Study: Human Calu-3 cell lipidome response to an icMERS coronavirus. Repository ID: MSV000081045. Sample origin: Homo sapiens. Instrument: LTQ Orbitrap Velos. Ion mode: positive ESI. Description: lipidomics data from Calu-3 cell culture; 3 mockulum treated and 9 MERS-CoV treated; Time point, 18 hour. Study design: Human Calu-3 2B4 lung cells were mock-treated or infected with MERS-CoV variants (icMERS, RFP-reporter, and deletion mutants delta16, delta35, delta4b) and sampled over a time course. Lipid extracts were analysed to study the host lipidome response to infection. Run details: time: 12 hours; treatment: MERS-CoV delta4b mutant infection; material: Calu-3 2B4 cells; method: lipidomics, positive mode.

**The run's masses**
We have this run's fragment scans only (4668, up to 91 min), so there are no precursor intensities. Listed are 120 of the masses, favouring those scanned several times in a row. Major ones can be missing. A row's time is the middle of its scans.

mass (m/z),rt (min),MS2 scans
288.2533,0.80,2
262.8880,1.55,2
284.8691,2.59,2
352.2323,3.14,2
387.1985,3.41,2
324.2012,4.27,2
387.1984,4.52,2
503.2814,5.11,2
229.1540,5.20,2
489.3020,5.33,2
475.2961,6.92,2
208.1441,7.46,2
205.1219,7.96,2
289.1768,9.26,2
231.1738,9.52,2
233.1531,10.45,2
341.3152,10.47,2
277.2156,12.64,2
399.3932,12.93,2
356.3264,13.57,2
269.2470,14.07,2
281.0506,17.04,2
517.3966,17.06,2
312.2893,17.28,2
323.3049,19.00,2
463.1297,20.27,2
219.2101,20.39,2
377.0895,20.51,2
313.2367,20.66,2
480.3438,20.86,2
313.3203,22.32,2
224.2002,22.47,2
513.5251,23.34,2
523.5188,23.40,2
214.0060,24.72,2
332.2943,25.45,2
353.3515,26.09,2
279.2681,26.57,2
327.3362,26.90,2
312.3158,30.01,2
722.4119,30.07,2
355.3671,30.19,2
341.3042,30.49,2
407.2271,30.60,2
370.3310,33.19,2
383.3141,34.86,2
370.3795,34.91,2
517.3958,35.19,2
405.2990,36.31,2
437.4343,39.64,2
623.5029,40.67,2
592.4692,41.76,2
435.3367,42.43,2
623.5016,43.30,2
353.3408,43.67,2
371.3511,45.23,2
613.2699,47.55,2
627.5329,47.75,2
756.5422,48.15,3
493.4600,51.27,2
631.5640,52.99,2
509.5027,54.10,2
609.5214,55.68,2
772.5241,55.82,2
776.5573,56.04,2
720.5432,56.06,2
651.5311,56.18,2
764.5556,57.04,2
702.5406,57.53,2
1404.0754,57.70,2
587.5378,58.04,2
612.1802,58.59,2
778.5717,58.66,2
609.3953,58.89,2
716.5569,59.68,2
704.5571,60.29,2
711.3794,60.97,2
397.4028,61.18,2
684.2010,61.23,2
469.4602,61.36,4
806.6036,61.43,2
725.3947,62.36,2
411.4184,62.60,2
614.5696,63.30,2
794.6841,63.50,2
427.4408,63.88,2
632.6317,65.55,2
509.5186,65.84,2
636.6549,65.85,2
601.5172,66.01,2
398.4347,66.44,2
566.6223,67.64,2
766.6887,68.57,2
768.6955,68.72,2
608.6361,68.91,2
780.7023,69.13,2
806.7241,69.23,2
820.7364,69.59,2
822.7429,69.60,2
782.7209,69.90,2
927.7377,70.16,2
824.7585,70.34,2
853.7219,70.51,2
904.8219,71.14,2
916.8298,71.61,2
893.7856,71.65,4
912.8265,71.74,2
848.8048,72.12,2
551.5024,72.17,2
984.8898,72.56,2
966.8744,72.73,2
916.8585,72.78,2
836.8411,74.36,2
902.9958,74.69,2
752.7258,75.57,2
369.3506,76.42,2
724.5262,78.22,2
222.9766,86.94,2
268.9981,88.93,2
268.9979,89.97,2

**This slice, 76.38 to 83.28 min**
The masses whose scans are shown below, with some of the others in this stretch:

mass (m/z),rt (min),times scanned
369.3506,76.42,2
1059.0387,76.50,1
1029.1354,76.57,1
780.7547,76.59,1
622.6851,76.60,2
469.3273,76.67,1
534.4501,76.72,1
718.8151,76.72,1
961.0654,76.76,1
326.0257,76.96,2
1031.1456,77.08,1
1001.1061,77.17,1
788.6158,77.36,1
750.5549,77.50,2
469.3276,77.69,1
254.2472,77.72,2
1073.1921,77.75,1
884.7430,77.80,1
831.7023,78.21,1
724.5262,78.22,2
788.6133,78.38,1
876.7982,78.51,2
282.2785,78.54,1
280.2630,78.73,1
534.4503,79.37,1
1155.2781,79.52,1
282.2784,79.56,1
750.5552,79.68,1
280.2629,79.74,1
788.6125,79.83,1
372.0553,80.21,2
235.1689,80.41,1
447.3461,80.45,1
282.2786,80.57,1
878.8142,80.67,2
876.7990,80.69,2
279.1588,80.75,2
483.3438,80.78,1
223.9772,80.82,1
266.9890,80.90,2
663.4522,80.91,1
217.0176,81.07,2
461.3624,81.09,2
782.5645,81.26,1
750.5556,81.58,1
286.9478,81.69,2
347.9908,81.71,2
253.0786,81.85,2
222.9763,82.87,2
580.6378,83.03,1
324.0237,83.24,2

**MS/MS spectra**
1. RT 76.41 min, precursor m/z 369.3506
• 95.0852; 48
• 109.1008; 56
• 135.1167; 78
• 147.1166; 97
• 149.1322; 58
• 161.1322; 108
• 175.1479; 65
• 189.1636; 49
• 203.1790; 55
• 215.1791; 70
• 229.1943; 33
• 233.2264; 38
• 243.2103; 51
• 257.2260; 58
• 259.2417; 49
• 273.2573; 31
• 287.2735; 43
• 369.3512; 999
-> The ion is C27H45+. Estimated probability 1.00. Class: Steroids and steroid derivatives.

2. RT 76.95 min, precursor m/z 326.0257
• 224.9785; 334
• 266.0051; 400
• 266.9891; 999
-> Best formula C12H11N3O4S2 as [M+H]+; not identified further.

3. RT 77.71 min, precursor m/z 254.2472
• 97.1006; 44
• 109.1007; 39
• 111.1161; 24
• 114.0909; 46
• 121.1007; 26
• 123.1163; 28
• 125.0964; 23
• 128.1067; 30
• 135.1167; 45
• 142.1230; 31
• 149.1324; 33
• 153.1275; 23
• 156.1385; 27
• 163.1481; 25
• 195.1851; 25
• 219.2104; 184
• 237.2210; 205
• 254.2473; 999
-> C16H32NO+; most likely C16H31NO as [M+H]+. No structure assigned. Estimated probability 0.91. Class: Fatty Acyls.

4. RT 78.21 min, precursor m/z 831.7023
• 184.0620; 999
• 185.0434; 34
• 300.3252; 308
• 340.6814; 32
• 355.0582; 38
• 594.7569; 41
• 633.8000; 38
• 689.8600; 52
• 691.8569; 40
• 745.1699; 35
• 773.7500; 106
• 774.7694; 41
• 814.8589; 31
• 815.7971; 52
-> Best ion formula, uncertain: C48H97NO7P+. The selected precursor is its M+1 isotope peak.

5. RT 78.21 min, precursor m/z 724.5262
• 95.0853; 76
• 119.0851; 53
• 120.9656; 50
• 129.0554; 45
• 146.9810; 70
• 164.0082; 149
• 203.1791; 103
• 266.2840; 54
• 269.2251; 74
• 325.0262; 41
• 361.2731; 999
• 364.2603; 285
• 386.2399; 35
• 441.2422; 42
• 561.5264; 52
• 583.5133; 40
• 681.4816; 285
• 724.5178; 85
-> The ion is C41H75NO7P+. Estimated probability 1.00. Class: Glycerophospholipids.

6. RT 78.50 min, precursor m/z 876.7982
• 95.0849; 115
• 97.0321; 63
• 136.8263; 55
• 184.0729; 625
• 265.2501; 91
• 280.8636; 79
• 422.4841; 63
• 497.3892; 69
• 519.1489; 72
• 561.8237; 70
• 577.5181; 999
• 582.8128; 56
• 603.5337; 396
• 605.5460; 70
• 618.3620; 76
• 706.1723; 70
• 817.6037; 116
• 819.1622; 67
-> Level 3: TG 52:2 | C55H102O6 | [M+NH4]+.

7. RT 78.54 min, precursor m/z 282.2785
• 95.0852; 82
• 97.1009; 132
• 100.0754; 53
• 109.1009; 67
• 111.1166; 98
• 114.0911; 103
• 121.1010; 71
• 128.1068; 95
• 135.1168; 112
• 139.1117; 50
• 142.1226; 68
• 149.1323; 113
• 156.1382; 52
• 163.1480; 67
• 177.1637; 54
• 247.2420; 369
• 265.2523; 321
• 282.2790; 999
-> Lipid FA 18:1 amide (C18H35NO, [M+H]+), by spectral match. Belongs to fatty acid amide.

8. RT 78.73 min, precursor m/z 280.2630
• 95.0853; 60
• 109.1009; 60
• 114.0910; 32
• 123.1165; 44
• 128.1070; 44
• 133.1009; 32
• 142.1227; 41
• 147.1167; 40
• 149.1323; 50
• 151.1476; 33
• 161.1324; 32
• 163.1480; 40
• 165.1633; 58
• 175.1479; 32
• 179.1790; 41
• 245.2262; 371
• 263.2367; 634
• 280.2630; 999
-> The ion is C18H34NO+. Estimated probability 1.00. Class: Fatty Acyls.

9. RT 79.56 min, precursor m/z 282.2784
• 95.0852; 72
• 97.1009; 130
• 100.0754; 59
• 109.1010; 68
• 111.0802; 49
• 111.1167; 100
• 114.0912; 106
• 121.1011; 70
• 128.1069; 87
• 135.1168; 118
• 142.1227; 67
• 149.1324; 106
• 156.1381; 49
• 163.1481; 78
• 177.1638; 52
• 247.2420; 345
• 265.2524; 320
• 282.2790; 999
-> C18H35NO, seen as [M+H]+: FA 18:1 amide. Double-bond position and branching are not determined. Class: fatty acid amide.

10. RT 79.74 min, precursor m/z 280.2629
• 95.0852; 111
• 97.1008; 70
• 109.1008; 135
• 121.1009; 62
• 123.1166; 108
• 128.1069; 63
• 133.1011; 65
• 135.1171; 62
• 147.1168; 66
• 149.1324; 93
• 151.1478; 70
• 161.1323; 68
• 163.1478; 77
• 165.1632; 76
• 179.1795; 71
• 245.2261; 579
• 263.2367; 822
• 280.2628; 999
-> The ion is C18H34NO+. Estimated probability 1.00. Class: Fatty Acyls.

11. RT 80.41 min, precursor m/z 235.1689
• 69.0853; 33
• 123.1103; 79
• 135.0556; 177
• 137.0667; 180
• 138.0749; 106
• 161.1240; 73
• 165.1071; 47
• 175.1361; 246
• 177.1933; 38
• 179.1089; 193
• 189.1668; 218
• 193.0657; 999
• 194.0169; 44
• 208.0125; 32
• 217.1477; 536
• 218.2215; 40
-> Best ion formula, uncertain: C15H23O2+. This scan alone may not settle the call. Much of the strong signal is not assigned to this ion.

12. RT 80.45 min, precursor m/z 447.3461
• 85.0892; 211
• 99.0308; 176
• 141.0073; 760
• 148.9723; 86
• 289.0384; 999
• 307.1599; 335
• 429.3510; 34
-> Best ion formula, uncertain: C28H47O4+. This scan alone may not settle the call. Much of the strong signal is not assigned to this ion.

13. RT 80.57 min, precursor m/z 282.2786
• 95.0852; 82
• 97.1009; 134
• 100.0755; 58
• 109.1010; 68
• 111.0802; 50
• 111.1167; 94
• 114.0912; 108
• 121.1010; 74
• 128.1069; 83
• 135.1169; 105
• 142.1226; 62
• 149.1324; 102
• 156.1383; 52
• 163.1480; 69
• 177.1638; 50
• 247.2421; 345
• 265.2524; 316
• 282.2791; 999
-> Lipid FA 18:1 amide (C18H35NO, [M+H]+), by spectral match. Class: fatty acid amide.

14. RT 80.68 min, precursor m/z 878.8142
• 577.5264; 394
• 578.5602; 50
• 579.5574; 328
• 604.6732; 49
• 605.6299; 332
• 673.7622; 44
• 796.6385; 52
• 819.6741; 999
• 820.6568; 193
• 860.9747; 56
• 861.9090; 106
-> Best ion formula, uncertain: C55H108NO6+. Much of the strong signal is not assigned to this ion.

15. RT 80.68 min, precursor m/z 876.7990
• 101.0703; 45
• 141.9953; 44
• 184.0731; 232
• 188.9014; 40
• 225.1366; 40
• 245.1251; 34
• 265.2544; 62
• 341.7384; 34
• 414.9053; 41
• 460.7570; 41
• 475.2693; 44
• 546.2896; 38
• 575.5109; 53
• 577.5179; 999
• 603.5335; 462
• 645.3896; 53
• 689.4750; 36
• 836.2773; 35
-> Level 3: TG 52:2 | C55H102O6 | [M+NH4]+. Sum composition; the individual chains are not resolved.

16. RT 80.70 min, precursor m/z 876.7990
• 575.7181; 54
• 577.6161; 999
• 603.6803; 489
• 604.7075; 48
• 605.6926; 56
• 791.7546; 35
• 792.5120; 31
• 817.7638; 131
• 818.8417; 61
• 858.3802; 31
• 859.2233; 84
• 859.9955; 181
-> Best ion formula, uncertain: C55H106NO6+. Estimated probability 0.80.

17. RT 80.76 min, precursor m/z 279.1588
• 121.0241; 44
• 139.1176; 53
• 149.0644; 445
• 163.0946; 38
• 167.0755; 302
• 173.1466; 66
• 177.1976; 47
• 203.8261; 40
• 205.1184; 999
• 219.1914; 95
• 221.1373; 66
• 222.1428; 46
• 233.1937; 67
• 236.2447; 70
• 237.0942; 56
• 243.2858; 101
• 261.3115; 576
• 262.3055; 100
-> Best ion formula, uncertain: C16H23O4+. This scan alone may not settle the call. Much of the strong signal is not assigned to this ion.

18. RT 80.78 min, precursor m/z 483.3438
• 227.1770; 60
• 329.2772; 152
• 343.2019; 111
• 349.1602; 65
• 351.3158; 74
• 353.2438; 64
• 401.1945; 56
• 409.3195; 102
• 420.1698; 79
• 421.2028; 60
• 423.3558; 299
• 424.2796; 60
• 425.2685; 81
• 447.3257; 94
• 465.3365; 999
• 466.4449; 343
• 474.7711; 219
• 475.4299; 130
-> Best ion formula, uncertain: C29H48NaO4+. This ion alone may not settle the call.

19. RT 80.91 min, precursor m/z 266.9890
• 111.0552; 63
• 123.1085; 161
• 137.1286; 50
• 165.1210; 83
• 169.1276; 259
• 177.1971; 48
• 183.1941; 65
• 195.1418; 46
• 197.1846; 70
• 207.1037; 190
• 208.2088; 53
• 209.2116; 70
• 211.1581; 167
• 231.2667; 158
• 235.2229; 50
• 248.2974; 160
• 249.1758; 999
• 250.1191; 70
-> Likely inorganic or metal-containing ion. This scan alone may not settle the call. Estimated probability 0.78.

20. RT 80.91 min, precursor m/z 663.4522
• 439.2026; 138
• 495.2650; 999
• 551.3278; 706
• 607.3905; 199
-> Losses from the precursor: C4H8 to 607.3905. Tentatively Tris(2,4-di-tert-butylphenyl)phosphate, CC(C)(C)c1ccc(OP(=O)(Oc2ccc(C(C)(C)C)cc2C(C)(C)C)Oc2ccc(C(C)(C)C)cc2C(C)(C)C)c(C(C)(C)C)c1 (C42H63O4P, [M+H]+). Estimated probability 0.54. Class: Organic phosphoric acids and derivatives.
Chance of each structure for C42H63O4P [M+H]+:
- 0.54 Tris(2,4-di-tert-butylphenyl)phosphate, CC(C)(C)c1ccc(OP(=O)(Oc2ccc(C(C)(C)C)cc2C(C)(C)C)Oc2ccc(C(C)(C)C)cc2C(C)(C)C)c(C(C)(C)C)c1
- 0.04 tris(3,5-ditert-butylphenyl) phosphate, CC(C)(C)c1cc(OP(=O)(Oc2cc(C(C)(C)C)cc(C(C)(C)C)c2)Oc2cc(C(C)(C)C)cc(C(C)(C)C)c2)cc(C(C)(C)C)c1
- 0.42 not listed

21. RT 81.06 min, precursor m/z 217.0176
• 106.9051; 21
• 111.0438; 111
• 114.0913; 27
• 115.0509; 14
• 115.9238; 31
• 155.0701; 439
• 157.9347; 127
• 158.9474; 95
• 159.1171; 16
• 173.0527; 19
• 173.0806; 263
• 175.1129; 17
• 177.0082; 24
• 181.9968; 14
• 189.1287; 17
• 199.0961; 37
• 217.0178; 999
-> By mass alone: 111.0438 C6H7O2+. No confident formula. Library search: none.

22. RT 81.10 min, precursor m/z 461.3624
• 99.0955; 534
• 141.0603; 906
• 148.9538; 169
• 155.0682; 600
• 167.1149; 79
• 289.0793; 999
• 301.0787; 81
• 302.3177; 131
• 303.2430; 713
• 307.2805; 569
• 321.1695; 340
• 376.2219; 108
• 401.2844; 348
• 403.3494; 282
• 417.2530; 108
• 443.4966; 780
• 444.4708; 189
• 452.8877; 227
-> Best ion formula, uncertain: C29H49O4+. This scan alone may not settle the call. Much of the strong signal is not assigned to this ion.

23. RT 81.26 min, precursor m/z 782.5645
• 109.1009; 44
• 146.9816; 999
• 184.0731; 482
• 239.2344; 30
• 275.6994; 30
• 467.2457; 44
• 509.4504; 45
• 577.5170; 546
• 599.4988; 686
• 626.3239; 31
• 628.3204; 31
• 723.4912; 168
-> Lipid PC 34:1 (C42H82NO8P, [M+Na]+); chains and positions are not fixed. Estimated probability 0.96.

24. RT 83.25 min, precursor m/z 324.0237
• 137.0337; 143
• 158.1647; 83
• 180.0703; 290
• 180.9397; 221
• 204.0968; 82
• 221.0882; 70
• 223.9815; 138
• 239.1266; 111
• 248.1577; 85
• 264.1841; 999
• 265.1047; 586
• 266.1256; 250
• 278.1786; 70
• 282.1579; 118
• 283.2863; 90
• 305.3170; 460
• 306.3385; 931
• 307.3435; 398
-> By mass alone: 137.0337 C6H5N2O2+. No confident formula. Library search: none.

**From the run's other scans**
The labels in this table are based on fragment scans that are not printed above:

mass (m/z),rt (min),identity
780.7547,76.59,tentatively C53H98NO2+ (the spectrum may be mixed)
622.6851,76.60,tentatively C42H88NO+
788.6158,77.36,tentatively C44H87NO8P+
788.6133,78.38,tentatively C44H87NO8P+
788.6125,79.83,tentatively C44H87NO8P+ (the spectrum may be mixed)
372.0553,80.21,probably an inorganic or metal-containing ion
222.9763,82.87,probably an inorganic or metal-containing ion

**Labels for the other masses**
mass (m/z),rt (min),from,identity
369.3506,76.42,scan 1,C27H45+
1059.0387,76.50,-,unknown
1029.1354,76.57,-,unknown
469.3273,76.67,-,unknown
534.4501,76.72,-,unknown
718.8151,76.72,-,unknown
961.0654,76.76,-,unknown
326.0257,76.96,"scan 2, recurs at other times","probably C12H11N3O4S2 [M+H]+ (perhaps background, or a peak's tail)"
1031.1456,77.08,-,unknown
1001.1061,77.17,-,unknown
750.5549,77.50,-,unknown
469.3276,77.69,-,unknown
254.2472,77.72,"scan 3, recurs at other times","probably C16H31NO [M+H]+ (perhaps background, or a peak's tail)"
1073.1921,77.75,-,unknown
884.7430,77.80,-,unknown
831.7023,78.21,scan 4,perhaps an isotope peak of C48H97NO7P+
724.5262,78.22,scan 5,C41H75NO7P+
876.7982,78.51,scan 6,"TG 52:2, C55H102O6 [M+NH4]+"
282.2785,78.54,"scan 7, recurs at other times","putatively FA 18:1 amide, C18H35NO [M+H]+, usually a lab contaminant (perhaps background, or a peak's tail)"
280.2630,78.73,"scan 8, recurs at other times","C18H34NO+ (perhaps background, or a peak's tail)"
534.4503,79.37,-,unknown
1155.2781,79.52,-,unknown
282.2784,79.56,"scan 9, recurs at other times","putatively FA 18:1 amide, C18H35NO [M+H]+, usually a lab contaminant (perhaps background, or a peak's tail)"
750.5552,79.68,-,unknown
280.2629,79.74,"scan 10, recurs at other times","C18H34NO+ (perhaps background, or a peak's tail)"
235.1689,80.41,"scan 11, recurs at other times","tentatively C15H23O2+ (the spectrum may be mixed) (perhaps background, or a peak's tail)"
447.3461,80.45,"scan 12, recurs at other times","tentatively C28H47O4+ (the spectrum may be mixed) (perhaps background, or a peak's tail)"
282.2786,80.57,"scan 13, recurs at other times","putatively FA 18:1 amide, C18H35NO [M+H]+, usually a lab contaminant (perhaps background, or a peak's tail)"
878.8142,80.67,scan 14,tentatively C55H108NO6+ (the spectrum may be mixed)
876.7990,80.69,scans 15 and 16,"TG 52:2, C55H102O6 [M+NH4]+"
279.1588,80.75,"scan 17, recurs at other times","tentatively C16H23O4+ (the spectrum may be mixed) (perhaps background, or a peak's tail)"
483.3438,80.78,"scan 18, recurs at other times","tentatively C29H48NaO4+ (perhaps background, or a peak's tail)"
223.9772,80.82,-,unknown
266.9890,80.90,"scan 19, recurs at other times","probably an inorganic or metal-containing ion (perhaps background, or a peak's tail)"
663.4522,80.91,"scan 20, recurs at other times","tentatively Tris(2,4-di-tert-butylphenyl)phosphate, C42H63O4P [M+H]+, usually a lab contaminant (perhaps background, or a peak's tail)"
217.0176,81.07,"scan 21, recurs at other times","unknown (perhaps background, or a peak's tail)"
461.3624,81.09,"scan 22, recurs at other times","tentatively C29H49O4+ (the spectrum may be mixed) (perhaps background, or a peak's tail)"
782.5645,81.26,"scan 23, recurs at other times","PC 34:1, C42H82NO8P [M+Na]+ (perhaps background, or a peak's tail)"
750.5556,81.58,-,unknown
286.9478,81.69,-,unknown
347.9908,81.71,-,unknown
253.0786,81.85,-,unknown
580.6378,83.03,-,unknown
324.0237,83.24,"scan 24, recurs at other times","unknown (perhaps background, or a peak's tail)"